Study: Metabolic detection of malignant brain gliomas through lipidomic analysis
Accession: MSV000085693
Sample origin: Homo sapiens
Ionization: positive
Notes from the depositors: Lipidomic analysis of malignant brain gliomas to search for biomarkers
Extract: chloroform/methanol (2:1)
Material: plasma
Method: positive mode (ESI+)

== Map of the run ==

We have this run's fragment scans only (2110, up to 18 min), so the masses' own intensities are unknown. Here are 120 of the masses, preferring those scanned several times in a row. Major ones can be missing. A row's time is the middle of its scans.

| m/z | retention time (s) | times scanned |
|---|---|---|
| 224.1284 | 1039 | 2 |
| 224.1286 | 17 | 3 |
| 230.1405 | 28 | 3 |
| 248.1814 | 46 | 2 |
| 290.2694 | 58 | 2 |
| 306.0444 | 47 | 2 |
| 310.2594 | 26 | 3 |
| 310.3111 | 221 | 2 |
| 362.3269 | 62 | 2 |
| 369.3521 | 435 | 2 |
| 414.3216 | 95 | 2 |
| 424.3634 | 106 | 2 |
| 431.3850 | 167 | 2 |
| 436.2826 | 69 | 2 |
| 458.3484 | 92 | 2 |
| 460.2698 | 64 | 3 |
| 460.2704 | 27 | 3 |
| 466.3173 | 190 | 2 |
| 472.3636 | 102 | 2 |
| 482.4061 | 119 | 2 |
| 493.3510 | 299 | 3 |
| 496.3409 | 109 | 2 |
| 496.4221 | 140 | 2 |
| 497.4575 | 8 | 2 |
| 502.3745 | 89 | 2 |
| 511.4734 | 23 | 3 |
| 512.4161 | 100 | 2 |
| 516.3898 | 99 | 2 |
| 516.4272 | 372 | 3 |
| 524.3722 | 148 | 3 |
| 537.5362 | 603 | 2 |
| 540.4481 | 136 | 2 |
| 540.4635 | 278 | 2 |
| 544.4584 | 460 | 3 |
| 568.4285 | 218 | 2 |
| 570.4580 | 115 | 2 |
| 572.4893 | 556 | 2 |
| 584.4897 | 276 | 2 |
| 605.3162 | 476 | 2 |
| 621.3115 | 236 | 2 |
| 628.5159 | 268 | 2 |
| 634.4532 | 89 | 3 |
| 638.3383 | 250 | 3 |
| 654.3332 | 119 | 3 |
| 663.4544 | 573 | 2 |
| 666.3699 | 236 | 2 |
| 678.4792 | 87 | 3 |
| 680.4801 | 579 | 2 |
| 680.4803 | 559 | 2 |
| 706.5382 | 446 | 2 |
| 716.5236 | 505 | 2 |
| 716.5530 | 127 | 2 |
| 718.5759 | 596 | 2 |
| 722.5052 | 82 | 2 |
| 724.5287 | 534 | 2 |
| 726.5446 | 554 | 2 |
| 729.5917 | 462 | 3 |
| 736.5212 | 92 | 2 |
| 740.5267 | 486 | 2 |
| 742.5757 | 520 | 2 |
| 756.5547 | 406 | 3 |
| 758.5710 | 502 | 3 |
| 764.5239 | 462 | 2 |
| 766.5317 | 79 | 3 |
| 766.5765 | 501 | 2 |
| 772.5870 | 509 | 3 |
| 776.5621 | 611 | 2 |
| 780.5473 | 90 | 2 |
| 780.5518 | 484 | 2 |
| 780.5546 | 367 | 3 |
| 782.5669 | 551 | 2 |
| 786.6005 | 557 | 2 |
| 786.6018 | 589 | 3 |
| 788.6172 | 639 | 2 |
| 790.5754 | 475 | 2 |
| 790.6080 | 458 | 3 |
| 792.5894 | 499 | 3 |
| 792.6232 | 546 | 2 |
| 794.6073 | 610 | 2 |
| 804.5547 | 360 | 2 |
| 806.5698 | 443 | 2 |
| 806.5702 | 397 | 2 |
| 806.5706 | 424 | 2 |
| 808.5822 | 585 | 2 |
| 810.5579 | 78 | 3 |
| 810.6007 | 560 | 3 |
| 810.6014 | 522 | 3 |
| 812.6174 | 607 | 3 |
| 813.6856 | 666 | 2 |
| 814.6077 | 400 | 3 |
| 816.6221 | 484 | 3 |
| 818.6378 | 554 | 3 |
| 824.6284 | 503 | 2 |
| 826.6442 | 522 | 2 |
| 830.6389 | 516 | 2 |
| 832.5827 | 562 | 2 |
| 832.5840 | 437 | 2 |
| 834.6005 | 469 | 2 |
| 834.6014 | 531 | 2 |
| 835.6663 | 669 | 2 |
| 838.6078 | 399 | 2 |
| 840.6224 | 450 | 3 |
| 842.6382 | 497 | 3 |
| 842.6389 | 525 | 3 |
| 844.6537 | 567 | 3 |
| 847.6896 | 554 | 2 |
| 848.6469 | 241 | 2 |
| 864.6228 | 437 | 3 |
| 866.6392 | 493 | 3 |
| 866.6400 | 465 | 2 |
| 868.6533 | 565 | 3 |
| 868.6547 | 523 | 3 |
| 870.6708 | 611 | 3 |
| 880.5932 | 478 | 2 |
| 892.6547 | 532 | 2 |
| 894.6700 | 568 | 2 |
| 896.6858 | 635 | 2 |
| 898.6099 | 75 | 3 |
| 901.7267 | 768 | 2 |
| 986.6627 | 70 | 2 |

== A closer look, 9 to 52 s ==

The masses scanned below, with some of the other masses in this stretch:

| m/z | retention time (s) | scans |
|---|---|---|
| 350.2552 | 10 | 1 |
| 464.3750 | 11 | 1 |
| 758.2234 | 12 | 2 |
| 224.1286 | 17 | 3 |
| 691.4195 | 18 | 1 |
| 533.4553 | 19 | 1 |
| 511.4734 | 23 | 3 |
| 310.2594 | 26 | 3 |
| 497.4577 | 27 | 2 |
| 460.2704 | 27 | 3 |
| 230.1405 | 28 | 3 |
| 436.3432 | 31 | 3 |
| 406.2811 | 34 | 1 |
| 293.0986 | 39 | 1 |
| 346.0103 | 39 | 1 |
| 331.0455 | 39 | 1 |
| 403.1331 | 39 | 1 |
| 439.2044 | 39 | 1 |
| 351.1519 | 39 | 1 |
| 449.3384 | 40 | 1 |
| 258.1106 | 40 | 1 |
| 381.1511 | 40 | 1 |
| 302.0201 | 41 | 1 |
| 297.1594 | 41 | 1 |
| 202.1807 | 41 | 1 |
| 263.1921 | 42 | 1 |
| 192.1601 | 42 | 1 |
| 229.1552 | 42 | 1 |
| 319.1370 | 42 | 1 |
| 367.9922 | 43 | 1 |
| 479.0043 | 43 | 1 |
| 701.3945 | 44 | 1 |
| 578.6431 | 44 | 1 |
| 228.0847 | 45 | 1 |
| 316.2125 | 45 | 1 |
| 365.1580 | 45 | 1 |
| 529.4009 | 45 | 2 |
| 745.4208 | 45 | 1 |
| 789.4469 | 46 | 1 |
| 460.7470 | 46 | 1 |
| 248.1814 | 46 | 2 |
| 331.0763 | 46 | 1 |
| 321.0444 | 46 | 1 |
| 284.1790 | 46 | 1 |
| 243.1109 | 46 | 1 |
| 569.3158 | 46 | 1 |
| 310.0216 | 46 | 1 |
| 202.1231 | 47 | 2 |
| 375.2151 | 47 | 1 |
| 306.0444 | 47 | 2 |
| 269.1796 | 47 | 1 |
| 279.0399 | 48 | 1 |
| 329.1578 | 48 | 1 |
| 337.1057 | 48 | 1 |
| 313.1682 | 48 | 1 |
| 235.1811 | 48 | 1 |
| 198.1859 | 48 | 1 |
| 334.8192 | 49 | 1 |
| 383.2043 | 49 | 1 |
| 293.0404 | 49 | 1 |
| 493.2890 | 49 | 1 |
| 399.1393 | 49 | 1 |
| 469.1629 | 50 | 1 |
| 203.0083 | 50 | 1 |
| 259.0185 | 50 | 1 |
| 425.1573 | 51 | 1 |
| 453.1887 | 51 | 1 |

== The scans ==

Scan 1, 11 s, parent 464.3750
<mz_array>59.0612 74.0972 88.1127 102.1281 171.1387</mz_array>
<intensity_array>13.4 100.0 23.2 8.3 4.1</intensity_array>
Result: Best ion formula, uncertain: C28H50NO4+. This scan alone may not settle the call. (p = 0.82).
Fragment ions: 74.0972 C4H12N+; 88.1127 C5H14N+; 102.1281 C6H16N+; 171.1387 C10H19O2+

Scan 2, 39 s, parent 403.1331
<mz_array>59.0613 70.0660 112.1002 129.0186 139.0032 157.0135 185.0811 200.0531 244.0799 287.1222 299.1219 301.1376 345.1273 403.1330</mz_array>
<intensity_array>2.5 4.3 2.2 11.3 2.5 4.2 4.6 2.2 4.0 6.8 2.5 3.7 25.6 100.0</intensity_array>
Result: C14H24N2O10, seen as [M+Na]+; assigned to EGTA, O=C(O)CN(CCOCCOCCN(CC(=O)O)CC(=O)O)CC(=O)O. (p = 0.91).
Fragment ions: 59.0613 C2H7N2+; 70.0660 C4H8N+; 129.0186 C5H5O4+; 157.0135 C6H5O5+; 185.0811 C9H13O4+; 200.0531 C6H11NNaO5+; 244.0799 C8H15NNaO6+; 287.1222 C10H20N2NaO6+; 403.1330 C14H24N2NaO10+ precursor
Possible structures for C14H24N2O10 [M+Na]+ (probability): EGTA, O=C(O)CN(CCOCCOCCN(CC(=O)O)CC(=O)O)CC(=O)O 91%; not listed 9%

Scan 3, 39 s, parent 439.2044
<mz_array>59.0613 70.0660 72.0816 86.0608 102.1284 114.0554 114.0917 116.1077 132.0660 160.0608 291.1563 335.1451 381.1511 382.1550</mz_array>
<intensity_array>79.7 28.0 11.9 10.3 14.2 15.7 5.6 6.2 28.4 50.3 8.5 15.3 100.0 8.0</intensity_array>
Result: Fragments with one fitting formula: 132.0660 C5H10NO3+, 116.1077 C6H14NO+, 114.0917 C6H12NO+, 114.0554 C5H8NO2+, 102.1284 C6H16N+, 86.0608 C4H8NO+, 72.0816 C4H10N+, 70.0660 C4H8N+. Commonly read as 70.0660 (proline immonium), though other structures fit.

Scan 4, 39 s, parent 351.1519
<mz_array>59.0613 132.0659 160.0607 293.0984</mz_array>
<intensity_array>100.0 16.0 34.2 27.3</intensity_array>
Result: Best ion formula, uncertain: C12H23N4O8+. (p = 0.53).
Fragment ions: 59.0613 C2H7N2+; 132.0659 C5H10NO3+; 160.0607 C6H10NO4+
Possible structures for C12H22N4O8 [M+H]+ (probability): NCC(N)OC(=O)CN(CCN(CC(=O)O)CC(=O)O)CC(=O)O 28%; not listed 72%

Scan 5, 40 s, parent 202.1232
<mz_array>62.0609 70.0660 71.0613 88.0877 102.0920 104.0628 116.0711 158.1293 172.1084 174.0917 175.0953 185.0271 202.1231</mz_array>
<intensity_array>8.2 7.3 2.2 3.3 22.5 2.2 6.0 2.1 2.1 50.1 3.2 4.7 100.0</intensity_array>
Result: Likely formula C13H15NO ([M+H]+, ion C13H16NO+). (p = 0.73).
Fragment ions: 62.0609 C2H8NO+; 70.0660 C4H8N+; 102.0920 C5H12NO+; 174.0917 C11H12NO+; 202.1231 C13H16NO+ precursor
Possible structures for C13H15NO [M+H]+ (probability): 6-ethoxy-2,4-dimethylquinoline, CCOc1ccc2nc(C)cc(C)c2c1 46%; not listed 54%

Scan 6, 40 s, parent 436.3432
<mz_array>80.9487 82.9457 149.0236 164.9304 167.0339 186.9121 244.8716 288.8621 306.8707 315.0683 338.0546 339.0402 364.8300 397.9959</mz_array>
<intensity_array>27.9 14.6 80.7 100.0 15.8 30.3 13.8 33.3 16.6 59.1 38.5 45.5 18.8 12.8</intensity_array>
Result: The ion is C26H46NO4+. Much of the strong signal is not assigned to this ion.

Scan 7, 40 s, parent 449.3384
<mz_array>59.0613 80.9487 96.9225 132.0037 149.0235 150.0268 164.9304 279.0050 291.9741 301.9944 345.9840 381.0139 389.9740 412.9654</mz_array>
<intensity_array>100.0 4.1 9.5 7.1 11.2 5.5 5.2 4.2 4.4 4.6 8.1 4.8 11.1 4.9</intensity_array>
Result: Best ion formula, uncertain: C26H45N2O4+. (p = 0.55).
Fragment ions: 59.0613 C2H7N2+; 149.0235 C8H5O3+

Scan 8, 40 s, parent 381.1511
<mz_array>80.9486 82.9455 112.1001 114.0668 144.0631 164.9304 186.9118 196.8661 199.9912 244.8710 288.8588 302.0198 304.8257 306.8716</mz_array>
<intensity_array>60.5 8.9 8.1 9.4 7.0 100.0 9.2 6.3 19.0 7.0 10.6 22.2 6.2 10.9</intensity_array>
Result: Appears at about the same time as scan 2, and together they fit one molecule, C14H24N2O10, as [M+Na]+ there and [M+H]+ here. So this ion is probably C14H25N2O10+.

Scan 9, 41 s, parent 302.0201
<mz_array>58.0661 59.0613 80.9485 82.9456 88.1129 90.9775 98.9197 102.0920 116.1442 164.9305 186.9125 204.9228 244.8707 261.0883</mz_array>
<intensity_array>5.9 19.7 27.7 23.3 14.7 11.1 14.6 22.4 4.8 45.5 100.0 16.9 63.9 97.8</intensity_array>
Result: Fragments with one fitting formula: 88.1129 C5H14N+, 59.0613 C2H7N2+.

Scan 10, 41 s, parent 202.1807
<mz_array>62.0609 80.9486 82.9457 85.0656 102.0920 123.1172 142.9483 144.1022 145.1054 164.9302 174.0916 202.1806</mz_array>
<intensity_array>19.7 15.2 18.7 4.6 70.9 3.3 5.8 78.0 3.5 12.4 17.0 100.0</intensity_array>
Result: Tentatively 4-Hydroxy-1-(2-hydroxyethyl)-2,2,6,6-tetramethylpiperidine, CC1(C)CC(O)CC(C)(C)N1CCO (C11H23NO2, [M+H]+). (p = 0.68).
Fragment ions: 62.0609 C2H8NO+; 85.0656 C5H9O+; 102.0920 C5H12NO+; 123.1172 C9H15+; 144.1022 C7H14NO2+; 202.1806 C11H24NO2+ precursor
Possible structures for C11H23NO2 [M+H]+ (probability): 4-Hydroxy-1-(2-hydroxyethyl)-2,2,6,6-tetramethylpiperidine, CC1(C)CC(O)CC(C)(C)N1CCO 68%; 1-hydroxy-2,2,6-trimethyl-6-propylpiperidin-4-ol, CCCC1(C)CC(O)CC(C)(C)N1O 6%; 1-(2-hydroxyethyl)-2,2,5,5-tetramethylpiperidin-4-ol, CC1(C)CN(CCO)C(C)(C)CC1O 6%; not listed 20%

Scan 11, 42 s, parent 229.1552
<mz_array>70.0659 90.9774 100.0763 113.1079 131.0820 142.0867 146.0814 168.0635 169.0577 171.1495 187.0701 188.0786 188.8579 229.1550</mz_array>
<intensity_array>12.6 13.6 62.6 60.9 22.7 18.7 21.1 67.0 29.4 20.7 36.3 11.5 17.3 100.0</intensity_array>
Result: Likely formula C11H20N2O3 ([M+H]+, ion C11H21N2O3+). This scan alone may not settle the call. (p = 0.71).
Fragment ions: 70.0659 C4H8N+; 100.0763 C5H10NO+; 113.1079 C6H13N2+; 131.0820 C5H11N2O2+; 142.0867 C7H12NO2+; 146.0814 C6H12NO3+; 171.1495 C9H19N2O+; 229.1550 C11H21N2O3+ precursor

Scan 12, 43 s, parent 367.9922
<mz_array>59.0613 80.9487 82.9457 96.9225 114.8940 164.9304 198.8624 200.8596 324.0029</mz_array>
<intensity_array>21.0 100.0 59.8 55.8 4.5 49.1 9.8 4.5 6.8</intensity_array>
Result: Reads as inorganic or metal-containing ion. (p = 0.80)

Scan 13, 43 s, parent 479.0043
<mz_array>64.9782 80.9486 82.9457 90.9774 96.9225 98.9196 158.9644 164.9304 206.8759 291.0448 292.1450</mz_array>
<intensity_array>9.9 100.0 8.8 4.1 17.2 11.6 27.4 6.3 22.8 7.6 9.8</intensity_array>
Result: Reads as inorganic or metal-containing ion. (p = 0.80)

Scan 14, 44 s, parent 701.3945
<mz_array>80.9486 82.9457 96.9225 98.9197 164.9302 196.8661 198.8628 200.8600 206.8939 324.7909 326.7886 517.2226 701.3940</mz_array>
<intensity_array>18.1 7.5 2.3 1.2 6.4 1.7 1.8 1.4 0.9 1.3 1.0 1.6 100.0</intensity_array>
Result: Best ion formula, uncertain: C30H62NaO16+. This ion alone may not settle the call.

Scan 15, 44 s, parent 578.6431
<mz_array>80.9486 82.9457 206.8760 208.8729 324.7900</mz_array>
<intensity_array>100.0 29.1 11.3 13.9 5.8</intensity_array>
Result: Reads as inorganic or metal-containing ion. (p = 0.80)

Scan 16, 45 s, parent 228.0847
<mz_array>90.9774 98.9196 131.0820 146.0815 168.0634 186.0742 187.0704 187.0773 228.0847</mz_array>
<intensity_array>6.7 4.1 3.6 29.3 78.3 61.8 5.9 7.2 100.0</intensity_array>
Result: Mass differences fit C2H2O to 186.0742, C2H4O2 to 168.0634. Fragments with one fitting formula: 146.0815 C6H12NO3+.

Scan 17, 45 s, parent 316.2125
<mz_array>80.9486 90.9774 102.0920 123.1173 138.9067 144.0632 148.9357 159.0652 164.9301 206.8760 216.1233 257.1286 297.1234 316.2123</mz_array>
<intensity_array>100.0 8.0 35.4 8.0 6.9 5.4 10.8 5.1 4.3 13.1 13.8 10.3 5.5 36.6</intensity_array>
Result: Best ion formula, uncertain: C16H30NO5+. This scan alone may not settle the call. Much of the strong signal is not assigned to this ion.

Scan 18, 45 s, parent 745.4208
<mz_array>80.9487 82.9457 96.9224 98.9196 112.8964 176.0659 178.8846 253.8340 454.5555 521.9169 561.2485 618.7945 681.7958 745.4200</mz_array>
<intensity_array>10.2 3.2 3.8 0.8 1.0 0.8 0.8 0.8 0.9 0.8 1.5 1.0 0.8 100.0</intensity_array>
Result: Best ion formula, uncertain: C32H66NaO17+. This ion alone may not settle the call.

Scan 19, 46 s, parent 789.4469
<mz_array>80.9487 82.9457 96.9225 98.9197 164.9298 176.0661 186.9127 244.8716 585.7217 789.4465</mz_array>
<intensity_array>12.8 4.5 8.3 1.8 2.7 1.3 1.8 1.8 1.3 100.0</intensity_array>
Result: Best ion formula, uncertain: C34H70NaO18+. This ion alone may not settle the call.

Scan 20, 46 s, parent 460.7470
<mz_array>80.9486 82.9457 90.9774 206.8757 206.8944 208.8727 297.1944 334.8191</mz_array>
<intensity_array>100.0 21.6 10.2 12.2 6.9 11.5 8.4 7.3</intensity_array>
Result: Reads as inorganic or metal-containing ion. (p = 0.80)

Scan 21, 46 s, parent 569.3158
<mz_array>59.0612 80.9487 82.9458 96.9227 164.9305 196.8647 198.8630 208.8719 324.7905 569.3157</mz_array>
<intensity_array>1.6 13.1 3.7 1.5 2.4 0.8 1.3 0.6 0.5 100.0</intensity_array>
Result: Best ion formula, uncertain: C24H50NaO13+. This ion alone may not settle the call.

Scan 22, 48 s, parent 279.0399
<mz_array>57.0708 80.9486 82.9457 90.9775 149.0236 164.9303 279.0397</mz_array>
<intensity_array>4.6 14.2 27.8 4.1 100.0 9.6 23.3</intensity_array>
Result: Best ion formula, uncertain: C8H17KO6P+. This ion alone may not settle the call.

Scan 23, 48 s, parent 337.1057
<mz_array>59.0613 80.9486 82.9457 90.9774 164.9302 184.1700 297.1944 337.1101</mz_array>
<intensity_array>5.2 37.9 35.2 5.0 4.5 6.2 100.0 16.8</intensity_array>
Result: Best ion formula, uncertain: C18H18NaO5+. The call may need more than this one scan. Much of the strong signal is not assigned to this ion.

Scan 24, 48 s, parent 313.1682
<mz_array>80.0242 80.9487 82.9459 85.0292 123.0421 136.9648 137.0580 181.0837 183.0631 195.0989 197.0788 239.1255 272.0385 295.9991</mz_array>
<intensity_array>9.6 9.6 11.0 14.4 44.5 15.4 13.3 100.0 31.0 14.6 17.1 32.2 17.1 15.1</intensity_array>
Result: Fragments with one fitting formula: 85.0292 C4H5O2+.

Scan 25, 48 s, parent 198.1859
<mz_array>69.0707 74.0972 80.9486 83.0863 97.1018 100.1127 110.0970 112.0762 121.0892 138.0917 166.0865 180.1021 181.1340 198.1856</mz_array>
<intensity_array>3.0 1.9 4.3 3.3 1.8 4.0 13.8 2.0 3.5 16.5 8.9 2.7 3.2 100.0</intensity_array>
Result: Best ion formula, uncertain: C12H24NO+.

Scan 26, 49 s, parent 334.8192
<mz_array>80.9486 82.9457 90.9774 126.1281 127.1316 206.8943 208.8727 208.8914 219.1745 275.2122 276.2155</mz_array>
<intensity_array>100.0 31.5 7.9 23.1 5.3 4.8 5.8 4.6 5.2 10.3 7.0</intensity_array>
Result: Reads as inorganic or metal-containing ion. (p = 0.80)

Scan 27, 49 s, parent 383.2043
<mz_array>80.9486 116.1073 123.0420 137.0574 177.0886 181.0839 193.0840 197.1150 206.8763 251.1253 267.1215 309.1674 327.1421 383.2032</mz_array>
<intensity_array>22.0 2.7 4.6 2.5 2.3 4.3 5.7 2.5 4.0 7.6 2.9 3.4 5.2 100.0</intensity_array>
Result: Mass differences fit C4H8 to 327.1421. Fragments with one fitting formula: 116.1073 C6H14NO+.

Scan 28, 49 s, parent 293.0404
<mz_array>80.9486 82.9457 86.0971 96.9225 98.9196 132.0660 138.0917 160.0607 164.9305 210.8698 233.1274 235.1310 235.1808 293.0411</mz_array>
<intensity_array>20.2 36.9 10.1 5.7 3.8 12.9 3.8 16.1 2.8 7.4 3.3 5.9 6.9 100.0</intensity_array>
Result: Fragments with one fitting formula: 86.0971 C5H12N+. Commonly read as 86.0971 (leucine or isoleucine immonium), though other structures fit.

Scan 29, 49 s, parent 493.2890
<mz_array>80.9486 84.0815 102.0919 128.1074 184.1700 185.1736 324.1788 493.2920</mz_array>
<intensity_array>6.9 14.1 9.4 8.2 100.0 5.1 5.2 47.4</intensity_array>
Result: Fragments with one fitting formula: 128.1074 C7H14NO+, 102.0919 C5H12NO+, 84.0815 C5H10N+.

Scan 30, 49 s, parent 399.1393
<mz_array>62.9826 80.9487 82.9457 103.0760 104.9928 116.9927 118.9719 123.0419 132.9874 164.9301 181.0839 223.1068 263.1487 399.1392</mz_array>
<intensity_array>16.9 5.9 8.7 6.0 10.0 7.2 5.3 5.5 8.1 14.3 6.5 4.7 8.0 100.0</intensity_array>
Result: Mass differences fit C6H8O6 to 223.1068. Fragments with one fitting formula: 103.0760 C5H11O2+.

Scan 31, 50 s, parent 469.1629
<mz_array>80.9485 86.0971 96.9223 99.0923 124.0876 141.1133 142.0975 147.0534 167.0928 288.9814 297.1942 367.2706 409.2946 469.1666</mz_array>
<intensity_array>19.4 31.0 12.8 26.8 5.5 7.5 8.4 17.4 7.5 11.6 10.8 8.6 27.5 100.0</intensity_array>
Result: Fragments with one fitting formula: 124.0876 C6H10N3+, 99.0923 C5H11N2+, 86.0971 C5H12N+. Commonly read as 86.0971 (leucine or isoleucine immonium), though other structures fit.

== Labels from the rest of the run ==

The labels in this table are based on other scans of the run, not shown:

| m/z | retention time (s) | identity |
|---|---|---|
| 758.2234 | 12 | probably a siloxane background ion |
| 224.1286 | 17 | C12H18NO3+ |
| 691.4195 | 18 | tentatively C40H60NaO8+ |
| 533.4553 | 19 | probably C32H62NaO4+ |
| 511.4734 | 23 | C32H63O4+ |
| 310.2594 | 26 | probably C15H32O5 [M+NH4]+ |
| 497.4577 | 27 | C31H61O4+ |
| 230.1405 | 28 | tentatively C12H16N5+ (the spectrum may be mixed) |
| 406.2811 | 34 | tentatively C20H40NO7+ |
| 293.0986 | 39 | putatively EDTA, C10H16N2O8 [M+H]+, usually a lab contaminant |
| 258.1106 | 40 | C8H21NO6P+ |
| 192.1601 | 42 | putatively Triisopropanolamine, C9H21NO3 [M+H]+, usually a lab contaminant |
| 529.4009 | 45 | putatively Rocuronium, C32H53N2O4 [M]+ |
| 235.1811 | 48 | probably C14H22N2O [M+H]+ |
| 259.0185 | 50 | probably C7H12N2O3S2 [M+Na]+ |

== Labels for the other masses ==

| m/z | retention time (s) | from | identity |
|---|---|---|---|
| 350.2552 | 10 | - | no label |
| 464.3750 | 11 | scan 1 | tentatively C28H50NO4+ |
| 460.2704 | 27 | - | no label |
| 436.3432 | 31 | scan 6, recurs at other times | probably C26H46NO4+ (the spectrum may be mixed) (perhaps background, or a peak's tail) |
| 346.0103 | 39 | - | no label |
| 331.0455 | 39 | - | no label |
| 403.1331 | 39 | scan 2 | EGTA, C14H24N2O10 [M+Na]+, usually a lab contaminant |
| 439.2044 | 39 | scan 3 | no label |
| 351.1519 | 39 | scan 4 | tentatively C12H23N4O8+ |
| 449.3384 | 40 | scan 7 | tentatively C26H45N2O4+ |
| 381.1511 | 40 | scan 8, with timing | probably [M+H]+ of the molecule that gives 403.1331 (EGTA), usually a lab contaminant |
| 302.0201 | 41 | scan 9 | no label |
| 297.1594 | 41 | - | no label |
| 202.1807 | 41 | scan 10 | tentatively 4-Hydroxy-1-(2-hydroxyethyl)-2,2,6,6-tetramethylpiperidine, C11H23NO2 [M+H]+, usually a lab contaminant |
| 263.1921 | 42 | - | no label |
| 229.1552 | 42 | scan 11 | probably C11H20N2O3 [M+H]+ |
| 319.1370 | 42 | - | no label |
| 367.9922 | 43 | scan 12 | probably an inorganic or metal-containing ion |
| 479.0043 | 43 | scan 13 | probably an inorganic or metal-containing ion |
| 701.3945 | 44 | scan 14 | tentatively C30H62NaO16+ |
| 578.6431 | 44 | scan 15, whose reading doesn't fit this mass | no label |
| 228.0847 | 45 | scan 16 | no label |
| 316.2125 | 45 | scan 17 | tentatively C16H30NO5+ (the spectrum may be mixed) |
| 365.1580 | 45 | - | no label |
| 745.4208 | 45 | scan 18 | tentatively C32H66NaO17+ |
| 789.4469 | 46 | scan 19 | tentatively C34H70NaO18+ |
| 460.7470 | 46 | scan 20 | probably an inorganic or metal-containing ion |
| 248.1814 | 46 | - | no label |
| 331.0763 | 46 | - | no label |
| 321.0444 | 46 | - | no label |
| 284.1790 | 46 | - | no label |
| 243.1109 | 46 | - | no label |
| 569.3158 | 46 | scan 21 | tentatively C24H50NaO13+ |
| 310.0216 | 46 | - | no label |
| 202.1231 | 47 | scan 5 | probably C13H15NO [M+H]+ |
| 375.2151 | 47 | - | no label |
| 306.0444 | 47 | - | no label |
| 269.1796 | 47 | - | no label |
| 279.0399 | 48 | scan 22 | tentatively C8H17KO6P+ |
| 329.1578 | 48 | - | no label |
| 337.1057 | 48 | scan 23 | tentatively C18H18NaO5+ (the spectrum may be mixed) |
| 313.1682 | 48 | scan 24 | no label |
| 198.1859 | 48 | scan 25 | tentatively C12H24NO+ |
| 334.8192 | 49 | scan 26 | probably an inorganic or metal-containing ion |
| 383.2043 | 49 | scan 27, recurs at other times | no label (perhaps background, or a peak's tail) |
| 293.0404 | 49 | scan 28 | no label |
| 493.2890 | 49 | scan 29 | no label |
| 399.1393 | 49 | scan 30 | no label |
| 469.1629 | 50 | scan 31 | no label |
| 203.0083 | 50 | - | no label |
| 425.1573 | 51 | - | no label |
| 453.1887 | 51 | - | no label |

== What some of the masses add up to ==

- At 39 s, 2 masses probably come from one molecule, EGTA (C14H24N2O10), usually a lab contaminant: 403.1331 [M+Na]+ and 381.1511 [M+H]+.